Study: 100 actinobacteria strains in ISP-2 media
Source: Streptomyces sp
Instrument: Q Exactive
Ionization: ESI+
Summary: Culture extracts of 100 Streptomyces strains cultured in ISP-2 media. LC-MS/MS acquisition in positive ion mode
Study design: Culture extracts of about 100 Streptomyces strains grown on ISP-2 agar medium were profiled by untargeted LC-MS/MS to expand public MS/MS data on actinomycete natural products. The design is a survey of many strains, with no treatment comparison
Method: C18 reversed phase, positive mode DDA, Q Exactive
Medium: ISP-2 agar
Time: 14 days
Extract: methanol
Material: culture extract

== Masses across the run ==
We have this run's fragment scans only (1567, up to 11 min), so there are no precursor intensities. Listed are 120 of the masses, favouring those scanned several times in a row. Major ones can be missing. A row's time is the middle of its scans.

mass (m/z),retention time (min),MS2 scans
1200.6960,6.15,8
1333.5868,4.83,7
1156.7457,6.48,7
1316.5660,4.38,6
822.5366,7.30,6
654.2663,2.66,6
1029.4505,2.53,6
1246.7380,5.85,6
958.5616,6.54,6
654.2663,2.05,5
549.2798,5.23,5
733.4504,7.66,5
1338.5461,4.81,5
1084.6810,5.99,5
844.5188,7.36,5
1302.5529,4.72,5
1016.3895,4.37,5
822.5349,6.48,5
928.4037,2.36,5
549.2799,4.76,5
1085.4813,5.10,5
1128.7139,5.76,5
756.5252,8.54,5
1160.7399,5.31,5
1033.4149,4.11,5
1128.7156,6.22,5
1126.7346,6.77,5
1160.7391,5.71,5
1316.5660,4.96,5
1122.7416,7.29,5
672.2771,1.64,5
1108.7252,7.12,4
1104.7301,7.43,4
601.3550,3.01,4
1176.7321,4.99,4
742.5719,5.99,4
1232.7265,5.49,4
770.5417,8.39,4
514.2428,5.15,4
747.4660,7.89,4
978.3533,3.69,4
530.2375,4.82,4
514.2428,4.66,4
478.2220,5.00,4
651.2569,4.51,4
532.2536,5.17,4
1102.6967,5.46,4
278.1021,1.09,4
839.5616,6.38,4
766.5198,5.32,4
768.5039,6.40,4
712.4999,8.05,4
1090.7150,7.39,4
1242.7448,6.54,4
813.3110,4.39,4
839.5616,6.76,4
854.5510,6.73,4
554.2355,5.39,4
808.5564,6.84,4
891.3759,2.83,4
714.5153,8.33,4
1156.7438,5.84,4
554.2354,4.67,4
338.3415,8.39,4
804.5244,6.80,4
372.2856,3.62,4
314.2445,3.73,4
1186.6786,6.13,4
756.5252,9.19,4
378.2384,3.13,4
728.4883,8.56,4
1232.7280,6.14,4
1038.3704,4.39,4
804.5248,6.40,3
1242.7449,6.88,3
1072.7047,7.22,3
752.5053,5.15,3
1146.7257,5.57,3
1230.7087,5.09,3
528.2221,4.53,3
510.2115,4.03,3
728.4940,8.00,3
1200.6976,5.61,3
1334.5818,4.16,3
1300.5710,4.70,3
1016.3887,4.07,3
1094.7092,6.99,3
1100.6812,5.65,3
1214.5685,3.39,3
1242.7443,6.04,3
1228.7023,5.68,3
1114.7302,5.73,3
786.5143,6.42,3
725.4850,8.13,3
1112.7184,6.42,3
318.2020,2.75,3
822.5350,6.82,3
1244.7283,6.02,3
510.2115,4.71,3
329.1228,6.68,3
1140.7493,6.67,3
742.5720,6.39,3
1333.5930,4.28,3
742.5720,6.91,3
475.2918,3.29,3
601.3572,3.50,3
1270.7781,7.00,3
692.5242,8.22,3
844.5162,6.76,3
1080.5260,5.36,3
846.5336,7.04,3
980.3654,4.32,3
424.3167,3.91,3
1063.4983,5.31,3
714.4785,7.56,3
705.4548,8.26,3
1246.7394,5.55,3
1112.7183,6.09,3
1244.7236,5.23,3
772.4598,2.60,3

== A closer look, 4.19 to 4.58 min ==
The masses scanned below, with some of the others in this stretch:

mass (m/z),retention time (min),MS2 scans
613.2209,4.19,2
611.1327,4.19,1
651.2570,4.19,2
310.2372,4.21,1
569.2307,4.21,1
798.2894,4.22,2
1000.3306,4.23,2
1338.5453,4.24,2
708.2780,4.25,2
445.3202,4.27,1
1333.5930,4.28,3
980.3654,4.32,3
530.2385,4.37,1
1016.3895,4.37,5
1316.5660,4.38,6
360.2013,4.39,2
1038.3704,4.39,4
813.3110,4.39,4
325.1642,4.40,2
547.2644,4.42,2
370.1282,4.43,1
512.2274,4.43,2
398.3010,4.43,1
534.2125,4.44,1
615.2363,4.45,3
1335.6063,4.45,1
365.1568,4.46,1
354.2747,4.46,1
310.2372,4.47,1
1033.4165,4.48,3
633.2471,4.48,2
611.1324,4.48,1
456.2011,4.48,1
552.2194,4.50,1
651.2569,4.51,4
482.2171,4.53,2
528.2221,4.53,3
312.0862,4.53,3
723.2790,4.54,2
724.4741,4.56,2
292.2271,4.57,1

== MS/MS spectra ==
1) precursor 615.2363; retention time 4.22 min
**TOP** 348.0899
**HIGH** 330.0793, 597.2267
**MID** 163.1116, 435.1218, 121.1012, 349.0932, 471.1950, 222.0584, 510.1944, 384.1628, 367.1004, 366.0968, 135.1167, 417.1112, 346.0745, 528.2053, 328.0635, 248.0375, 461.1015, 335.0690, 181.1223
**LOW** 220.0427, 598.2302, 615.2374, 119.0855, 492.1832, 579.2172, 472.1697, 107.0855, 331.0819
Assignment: Composition C31H39N2O9S+; not identified further. Another ion of the same compound would help confirm this.
Fragment ions:
615.2374: C31H39N2O9S+ (precursor)
597.2267: C31H37N2O8S+ (loss of H2O)
528.2053: C28H34NO7S+ (loss of C3H5NO2)
510.1944: C28H32NO6S+
471.1950: C25H31N2O5S+
461.1015: C21H21N2O8S+
417.1112: C20H21N2O6S+
384.1628: C22H26NO3S+
367.1004: C21H19O4S+
366.0968: C20H16NO6+
348.0899: C17H18NO5S+
346.0745: C17H16NO5S+
330.0793: C17H16NO4S+
328.0635: C17H14NO4S+
248.0375: C12H10NO3S+
222.0584: C11H12NO2S+
220.0427: C11H10NO2S+
181.1223: C11H17O2+
163.1116: C11H15O+
135.1167: C10H15+
121.1012: C9H13+

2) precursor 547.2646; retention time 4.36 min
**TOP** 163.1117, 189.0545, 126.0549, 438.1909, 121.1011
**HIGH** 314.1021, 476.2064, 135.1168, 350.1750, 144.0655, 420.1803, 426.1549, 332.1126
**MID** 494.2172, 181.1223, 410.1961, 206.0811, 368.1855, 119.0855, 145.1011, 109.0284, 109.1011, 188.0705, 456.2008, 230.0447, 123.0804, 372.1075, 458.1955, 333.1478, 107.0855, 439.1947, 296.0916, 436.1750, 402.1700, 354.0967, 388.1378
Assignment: C28H39N2O9+; most likely C28H35NO9 as [M+NH4]+. No structure assigned.
Fragment ions:
494.2172: C28H32NO7+ (loss of 2 H2O + NH3)
476.2064: C28H30NO6+
458.1955: C28H28NO5+
456.2008: C25H30NO7+ (loss of C3H9NO2)
438.1909: C25H28NO6+
436.1750: C25H26NO6+
420.1803: C25H26NO5+
410.1961: C24H28NO5+
402.1700: C25H24NO4+
388.1378: C20H22NO7+
372.1075: C19H18NO7+
368.1855: C22H26NO4+
350.1750: C22H24NO3+
332.1126: C17H18NO6+
314.1021: C17H16NO5+
296.0916: C17H14NO4+
230.0447: C12H8NO4+
206.0811: C11H12NO3+
189.0545: C11H9O3+
188.0705: C11H10NO2+
181.1223: C11H17O2+
163.1117: C11H15O+
145.1011: C11H13+
144.0655: C6H10NO3+
135.1168: C10H15+
126.0549: C6H8NO2+
123.0804: C8H11O+
121.1011: C9H13+
119.0855: C9H11+
109.1011: C8H13+
109.0284: C6H5O2+
107.0855: C8H11+

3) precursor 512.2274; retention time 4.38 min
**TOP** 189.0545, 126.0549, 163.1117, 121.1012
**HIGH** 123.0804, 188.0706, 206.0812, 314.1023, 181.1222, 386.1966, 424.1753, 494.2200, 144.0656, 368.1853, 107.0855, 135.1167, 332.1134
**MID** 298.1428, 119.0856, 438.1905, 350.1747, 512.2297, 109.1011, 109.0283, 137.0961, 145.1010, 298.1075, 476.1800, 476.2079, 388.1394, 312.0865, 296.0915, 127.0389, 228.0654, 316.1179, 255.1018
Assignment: Appears at about the same time as scan 2, and together they fit one molecule, C28H35NO9, as [M+NH4]+ there and [M+H-H2O]+ here. That would make the ion C28H34NO8+.
Fragment ions:
512.2297: C28H34NO8+ (precursor)
476.2079: C28H30NO6+ (loss of 2 H2O)
438.1905: C25H28NO6+ (loss of C3H6O2)
424.1753: C24H26NO6+ (loss of C4H8O2)
388.1394: C20H22NO7+
386.1966: C22H28NO5+
368.1853: C22H26NO4+
350.1747: C22H24NO3+
332.1134: C17H18NO6+
316.1179: C17H18NO5+
314.1023: C17H16NO5+
312.0865: C17H14NO5+
298.1428: C18H20NO3+
298.1075: C17H16NO4+
296.0915: C17H14NO4+
255.1018: C16H15O3+
228.0654: C13H10NO3+
206.0812: C11H12NO3+
189.0545: C11H9O3+
188.0706: C11H10NO2+
181.1222: C11H17O2+
163.1117: C11H15O+
145.1010: C11H13+
144.0656: C6H10NO3+
137.0961: C9H13O+
135.1167: C10H15+
127.0389: C6H7O3+
126.0549: C6H8NO2+
123.0804: C8H11O+
121.1012: C9H13+
119.0856: C9H11+
109.1011: C8H13+
109.0283: C6H5O2+
107.0855: C8H11+

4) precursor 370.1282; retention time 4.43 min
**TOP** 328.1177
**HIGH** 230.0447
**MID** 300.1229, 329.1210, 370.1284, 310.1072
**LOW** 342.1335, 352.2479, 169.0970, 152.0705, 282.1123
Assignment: Ion formula probably C20H20NO6+.
Fragment ions:
370.1284: C20H20NO6+ (precursor)
342.1335: C19H20NO5+ (loss of CO)
328.1177: C18H18NO5+ (loss of C2H2O)
310.1072: C18H16NO4+ (loss of C2H4O2)
300.1229: C17H18NO4+ (loss of C3H2O2)
230.0447: C12H8NO4+

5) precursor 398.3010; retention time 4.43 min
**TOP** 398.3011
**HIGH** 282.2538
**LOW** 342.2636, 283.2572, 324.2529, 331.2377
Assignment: Ion formula probably C21H40N3O4+.
Fragment ions:
398.3011: C21H40N3O4+ (precursor)
342.2636: C19H36NO4+ (loss of C2H4N2)
324.2529: C19H34NO3+ (loss of C2H6N2O)
282.2538: C16H32N3O+

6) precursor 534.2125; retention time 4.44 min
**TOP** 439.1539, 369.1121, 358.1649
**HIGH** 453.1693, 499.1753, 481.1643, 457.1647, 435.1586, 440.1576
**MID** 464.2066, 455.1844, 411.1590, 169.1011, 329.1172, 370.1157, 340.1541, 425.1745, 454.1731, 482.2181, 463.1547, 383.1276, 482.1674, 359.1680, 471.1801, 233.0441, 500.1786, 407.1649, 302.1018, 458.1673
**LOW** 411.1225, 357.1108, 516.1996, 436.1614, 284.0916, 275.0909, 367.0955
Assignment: Ion formula probably C30H32NO8+.
Fragment ions:
516.1996: C30H30NO7+ (loss of H2O)
499.1753: C30H27O7+ (loss of H2O + NH3)
481.1643: C30H25O6+ (loss of 2 H2O + NH3)
471.1801: C29H27O6+ (loss of CH5NO2)
464.2066: C27H30NO6+ (loss of C3H2O2)
463.1547: C30H23O5+
457.1647: C28H25O6+ (loss of C2H7NO2)
455.1844: C29H27O5+ (loss of CH5NO3)
453.1693: C29H25O5+
439.1539: C28H23O5+
435.1586: C29H23O4+
425.1745: C28H25O4+
411.1590: C27H23O4+
407.1649: C28H23O3+
383.1276: C25H19O4+
369.1121: C24H17O4+
358.1649: C20H24NO5+
357.1108: C23H17O4+
340.1541: C20H22NO4+
329.1172: C22H17O3+
302.1018: C16H16NO5+
284.0916: C16H14NO4+
233.0441: C12H9O5+
169.1011: C13H13+

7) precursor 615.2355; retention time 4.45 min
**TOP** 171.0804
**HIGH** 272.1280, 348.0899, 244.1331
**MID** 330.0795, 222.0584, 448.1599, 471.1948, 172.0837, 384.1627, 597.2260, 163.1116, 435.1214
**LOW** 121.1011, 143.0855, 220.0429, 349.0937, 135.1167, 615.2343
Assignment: Ion formula probably C31H39N2O9S+. Another ion of the same compound would help confirm this.
Fragment ions:
615.2343: C31H39N2O9S+ (precursor)
597.2260: C31H37N2O8S+ (loss of H2O)
471.1948: C25H31N2O5S+
448.1599: C22H26NO9+
384.1627: C22H26NO3S+
348.0899: C17H18NO5S+
330.0795: C17H16NO4S+
272.1280: C16H18NO3+
244.1331: C15H18NO2+
222.0584: C11H12NO2S+
171.0804: C12H11O+
163.1116: C11H15O+
121.1011: C9H13+

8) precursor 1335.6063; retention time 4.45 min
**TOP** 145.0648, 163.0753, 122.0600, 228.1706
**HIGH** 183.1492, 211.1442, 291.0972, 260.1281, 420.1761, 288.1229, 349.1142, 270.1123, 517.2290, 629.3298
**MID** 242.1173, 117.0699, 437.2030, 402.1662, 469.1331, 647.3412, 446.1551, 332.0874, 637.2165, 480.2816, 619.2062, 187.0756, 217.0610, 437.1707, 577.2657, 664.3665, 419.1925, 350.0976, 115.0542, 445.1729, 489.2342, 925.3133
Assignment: Low-mass fragments fit 122.0600 C7H8NO+, 117.0699 C9H9+, 115.0542 C9H7+. Formula: undetermined. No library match.

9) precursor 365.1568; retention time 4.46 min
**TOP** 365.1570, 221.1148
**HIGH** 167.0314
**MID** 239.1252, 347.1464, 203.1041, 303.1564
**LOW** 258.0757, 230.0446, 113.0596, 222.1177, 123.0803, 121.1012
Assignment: C17H26NaO7+; most likely C17H26O7 as [M+Na]+. No structure assigned.
Fragment ions:
365.1570: C17H26NaO7+ (precursor)
347.1464: C17H24NaO6+ (loss of H2O)
303.1564: C16H24NaO4+ (loss of CH2O3)
239.1252: C11H20NaO4+
221.1148: C11H18NaO3+
203.1041: C11H16NaO2+
167.0314: C6H8NaO4+
123.0803: C8H11O+
113.0596: C6H9O2+

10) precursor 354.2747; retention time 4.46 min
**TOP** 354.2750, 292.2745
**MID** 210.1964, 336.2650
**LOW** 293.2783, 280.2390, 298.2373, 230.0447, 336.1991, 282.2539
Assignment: C19H36N3O3+; most likely C19H35N3O3 as [M+H]+. No structure assigned.
Fragment ions:
354.2750: C19H36N3O3+ (precursor)
336.2650: C19H34N3O2+ (loss of H2O)
298.2373: C17H32NO3+ (loss of C2H4N2)
292.2745: C18H34N3+ (loss of CH2O3)
280.2390: C16H30N3O+ (loss of C3H6O2)
210.1964: C12H24N3+

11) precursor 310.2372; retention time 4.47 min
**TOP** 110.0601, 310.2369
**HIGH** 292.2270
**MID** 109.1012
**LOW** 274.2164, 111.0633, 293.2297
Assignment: Composition C18H32NO3+; not identified further.
Fragment ions:
310.2369: C18H32NO3+ (precursor)
292.2270: C18H30NO2+ (loss of H2O)
274.2164: C18H28NO+ (loss of 2 H2O)
110.0601: C6H8NO+
109.1012: C8H13+

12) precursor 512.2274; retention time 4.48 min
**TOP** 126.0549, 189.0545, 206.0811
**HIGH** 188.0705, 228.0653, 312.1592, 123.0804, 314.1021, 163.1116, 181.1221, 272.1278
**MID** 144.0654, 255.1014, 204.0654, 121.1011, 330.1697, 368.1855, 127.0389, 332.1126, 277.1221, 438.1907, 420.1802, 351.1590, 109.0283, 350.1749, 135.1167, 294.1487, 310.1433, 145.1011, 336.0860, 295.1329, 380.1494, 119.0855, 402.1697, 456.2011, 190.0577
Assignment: Elutes with scan 2, and together they fit one molecule, C28H35NO9, as [M+NH4]+ there and [M+H-H2O]+ here. So this ion is probably C28H34NO8+.
Fragment ions:
456.2011: C25H30NO7+ (loss of C3H4O)
438.1907: C25H28NO6+ (loss of C3H6O2)
420.1802: C25H26NO5+ (loss of C3H8O3)
402.1697: C25H24NO4+
380.1494: C22H22NO5+
368.1855: C22H26NO4+
351.1590: C22H23O4+
350.1749: C22H24NO3+
336.0860: C19H14NO5+
332.1126: C17H18NO6+
330.1697: C19H24NO4+
314.1021: C17H16NO5+
312.1592: C19H22NO3+
310.1433: C19H20NO3+
295.1329: C19H19O3+
294.1487: C19H20NO2+
277.1221: C19H17O2+
272.1278: C16H18NO3+
255.1014: C16H15O3+
228.0653: C13H10NO3+
206.0811: C11H12NO3+
204.0654: C11H10NO3+
189.0545: C11H9O3+
188.0705: C11H10NO2+
181.1221: C11H17O2+
163.1116: C11H15O+
145.1011: C11H13+
144.0654: C6H10NO3+
135.1167: C10H15+
127.0389: C6H7O3+
126.0549: C6H8NO2+
123.0804: C8H11O+
121.1011: C9H13+
119.0855: C9H11+
109.0283: C6H5O2+

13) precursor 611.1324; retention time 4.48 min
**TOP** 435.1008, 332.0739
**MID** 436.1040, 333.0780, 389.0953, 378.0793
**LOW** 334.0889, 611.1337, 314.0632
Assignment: Precursor loses C6H8O6 to 435.1008. Candidate ion formulas, none certain: C29H27N2O11S+, score 0.30. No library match.

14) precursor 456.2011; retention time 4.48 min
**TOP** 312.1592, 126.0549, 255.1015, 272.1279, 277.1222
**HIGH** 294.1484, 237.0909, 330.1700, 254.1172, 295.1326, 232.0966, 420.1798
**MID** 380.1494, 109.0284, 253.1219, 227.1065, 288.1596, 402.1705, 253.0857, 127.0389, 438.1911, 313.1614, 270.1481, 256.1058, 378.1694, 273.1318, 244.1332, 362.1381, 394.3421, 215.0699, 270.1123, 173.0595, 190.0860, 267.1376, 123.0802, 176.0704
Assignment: Composition C25H30NO7+; not identified further.
Fragment ions:
438.1911: C25H28NO6+ (loss of H2O)
420.1798: C25H26NO5+ (loss of 2 H2O)
402.1705: C25H24NO4+ (loss of 3 H2O)
380.1494: C22H22NO5+ (loss of C3H8O2)
378.1694: C23H24NO4+ (loss of C2H6O3)
362.1381: C22H20NO4+
330.1700: C19H24NO4+
312.1592: C19H22NO3+
295.1326: C19H19O3+
294.1484: C19H20NO2+
288.1596: C17H22NO3+
277.1222: C19H17O2+
272.1279: C16H18NO3+
270.1481: C17H20NO2+
270.1123: C16H16NO3+
267.1376: C18H19O2+
255.1015: C16H15O3+
254.1172: C16H16NO2+
253.1219: C17H17O2+
253.0857: C16H13O3+
244.1332: C15H18NO2+
237.0909: C16H13O2+
232.0966: C13H14NO3+
227.1065: C15H15O2+
215.0699: C13H11O3+
190.0860: C11H12NO2+
176.0704: C10H10NO2+
173.0595: C11H9O2+
127.0389: C6H7O3+
126.0549: C6H8NO2+
123.0802: C8H11O+
109.0284: C6H5O2+

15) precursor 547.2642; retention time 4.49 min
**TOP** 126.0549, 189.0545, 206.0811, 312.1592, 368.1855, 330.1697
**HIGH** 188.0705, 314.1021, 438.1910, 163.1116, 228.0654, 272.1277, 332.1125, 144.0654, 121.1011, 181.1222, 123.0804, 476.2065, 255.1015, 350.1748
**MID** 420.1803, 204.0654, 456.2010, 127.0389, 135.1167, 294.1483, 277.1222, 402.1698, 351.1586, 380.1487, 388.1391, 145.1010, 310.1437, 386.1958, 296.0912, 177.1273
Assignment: C28H39N2O9+; most likely C28H35NO9 as [M+NH4]+. No structure assigned.
Fragment ions:
476.2065: C28H30NO6+
456.2010: C25H30NO7+ (loss of C3H9NO2)
438.1910: C25H28NO6+
420.1803: C25H26NO5+
402.1698: C25H24NO4+
388.1391: C20H22NO7+
386.1958: C22H28NO5+
368.1855: C22H26NO4+
351.1586: C22H23O4+
350.1748: C22H24NO3+
332.1125: C17H18NO6+
330.1697: C19H24NO4+
314.1021: C17H16NO5+
312.1592: C19H22NO3+
310.1437: C19H20NO3+
296.0912: C17H14NO4+
294.1483: C19H20NO2+
277.1222: C19H17O2+
272.1277: C16H18NO3+
255.1015: C16H15O3+
228.0654: C13H10NO3+
206.0811: C11H12NO3+
204.0654: C11H10NO3+
189.0545: C11H9O3+
188.0705: C11H10NO2+
181.1222: C11H17O2+
177.1273: C12H17O+
163.1116: C11H15O+
145.1010: C11H13+
144.0654: C6H10NO3+
135.1167: C10H15+
127.0389: C6H7O3+
126.0549: C6H8NO2+
123.0804: C8H11O+
121.1011: C9H13+

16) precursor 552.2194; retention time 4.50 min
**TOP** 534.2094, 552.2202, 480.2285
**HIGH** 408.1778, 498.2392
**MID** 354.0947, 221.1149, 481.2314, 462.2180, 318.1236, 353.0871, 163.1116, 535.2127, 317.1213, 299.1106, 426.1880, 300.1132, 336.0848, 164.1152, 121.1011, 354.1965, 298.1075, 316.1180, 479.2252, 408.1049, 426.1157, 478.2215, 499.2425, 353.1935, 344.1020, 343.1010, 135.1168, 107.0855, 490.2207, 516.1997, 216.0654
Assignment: Appears at about the same time as scan 2, and together they fit one molecule, C28H35NO9, as [M+NH4]+ there and [M+Na]+ here. That would make the ion C28H35NNaO9+.
Fragment ions:
552.2202: C28H35NNaO9+ (precursor)
534.2094: C28H33NNaO8+ (loss of H2O)
490.2207: C27H33NNaO6+ (loss of CH2O3)
478.2215: C28H32NO6+
426.1880: C22H29NNaO6+
426.1157: C20H21NNaO8+
408.1778: C22H27NNaO5+
408.1049: C20H19NNaO7+
354.1965: C26H26O+•
354.0947: C17H17NNaO6+
353.0871: C16H17O9+
343.1010: C15H19O9+
336.0848: C17H15NNaO5+
317.1213: C12H22NaO8+
316.1180: C17H18NO5+
299.1106: C12H20NaO7+
298.1075: C17H16NO4+
221.1149: C11H18NaO3+
216.0654: C12H10NO3+
163.1116: C11H15O+
135.1168: C10H15+
121.1011: C9H13+
107.0855: C8H11+

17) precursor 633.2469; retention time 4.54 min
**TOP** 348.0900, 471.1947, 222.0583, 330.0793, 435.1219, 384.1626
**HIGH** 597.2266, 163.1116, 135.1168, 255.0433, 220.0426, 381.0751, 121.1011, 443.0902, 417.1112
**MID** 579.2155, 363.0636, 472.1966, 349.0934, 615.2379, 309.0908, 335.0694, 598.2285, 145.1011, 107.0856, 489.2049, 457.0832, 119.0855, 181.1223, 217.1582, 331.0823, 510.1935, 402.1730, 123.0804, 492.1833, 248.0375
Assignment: C31H41N2O10S+; most likely C31H40N2O10S as [M+H]+. No structure assigned.
Fragment ions:
615.2379: C31H39N2O9S+ (loss of H2O)
597.2266: C31H37N2O8S+ (loss of 2 H2O)
579.2155: C31H35N2O7S+ (loss of 3 H2O)
510.1935: C28H32NO6S+
492.1833: C28H30NO5S+
489.2049: C25H33N2O6S+
471.1947: C25H31N2O5S+
457.0832: C22H19NO8S+•
443.0902: C21H19N2O7S+
435.1219: C20H23N2O7S+
417.1112: C20H21N2O6S+
402.1730: C22H28NO4S+
384.1626: C22H26NO3S+
381.0751: C16H17N2O7S+
363.0636: C16H15N2O6S+
348.0900: C17H18NO5S+
330.0793: C17H16NO4S+
248.0375: C12H10NO3S+
222.0583: C11H12NO2S+
220.0426: C11H10NO2S+
217.1582: C15H21O+
181.1223: C11H17O2+
163.1116: C11H15O+
145.1011: C11H13+
135.1168: C10H15+
123.0804: C8H11O+
121.1011: C9H13+
119.0855: C9H11+
107.0856: C8H11+

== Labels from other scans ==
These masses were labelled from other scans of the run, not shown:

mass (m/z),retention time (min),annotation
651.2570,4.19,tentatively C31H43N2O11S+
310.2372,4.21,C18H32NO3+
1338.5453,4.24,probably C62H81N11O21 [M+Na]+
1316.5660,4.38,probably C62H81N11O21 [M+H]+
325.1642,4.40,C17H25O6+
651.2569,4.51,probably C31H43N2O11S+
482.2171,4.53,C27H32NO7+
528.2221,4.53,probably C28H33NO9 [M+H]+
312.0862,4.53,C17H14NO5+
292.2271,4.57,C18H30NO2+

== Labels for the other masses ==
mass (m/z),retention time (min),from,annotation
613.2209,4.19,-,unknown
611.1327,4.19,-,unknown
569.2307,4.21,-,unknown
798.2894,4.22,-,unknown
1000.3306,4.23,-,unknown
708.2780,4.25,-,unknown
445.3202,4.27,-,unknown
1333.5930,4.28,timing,probably [M+NH4]+ of the molecule that gives 1338.5453 (C62H81N11O21)
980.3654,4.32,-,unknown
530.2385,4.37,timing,probably [M+H]+ of the molecule that gives 547.2644 (C28H35NO9)
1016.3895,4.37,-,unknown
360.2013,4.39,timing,probably [M+NH4]+ of the molecule that gives 365.1568 (C17H26O7)
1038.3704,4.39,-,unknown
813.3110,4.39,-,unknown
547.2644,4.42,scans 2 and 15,probably C28H35NO9 [M+NH4]+
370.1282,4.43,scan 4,tentatively C20H20NO6+
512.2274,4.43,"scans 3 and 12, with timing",probably [M+H-H2O]+ of the molecule that gives 547.2644 (C28H35NO9)
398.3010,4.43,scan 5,tentatively C21H40N3O4+
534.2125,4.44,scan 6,tentatively C30H32NO8+
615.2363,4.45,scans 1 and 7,probably C31H39N2O9S+
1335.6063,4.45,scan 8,unknown
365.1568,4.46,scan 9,probably C17H26O7 [M+Na]+
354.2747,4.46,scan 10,probably C19H35N3O3 [M+H]+
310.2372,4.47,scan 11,C18H32NO3+
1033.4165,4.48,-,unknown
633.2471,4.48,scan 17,probably C31H40N2O10S [M+H]+
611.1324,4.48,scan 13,unknown
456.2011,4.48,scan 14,C25H30NO7+
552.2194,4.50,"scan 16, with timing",probably [M+Na]+ of the molecule that gives 547.2644 (C28H35NO9)
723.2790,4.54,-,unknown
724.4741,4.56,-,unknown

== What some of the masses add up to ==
- At 4.24 min, 2 masses probably come from one molecule, C62H81N11O21: 1338.5453 [M+Na]+ and 1333.5930 [M+NH4]+.
- At 4.42 min, 4 masses probably come from one molecule, C28H35NO9: 547.2644 [M+NH4]+, 530.2385 [M+H]+, 552.2194 [M+Na]+ and 512.2274 [M+H-H2O]+.
- At 4.46 min, 2 masses probably come from one molecule, C17H26O7: 365.1568 [M+Na]+ and 360.2013 [M+NH4]+.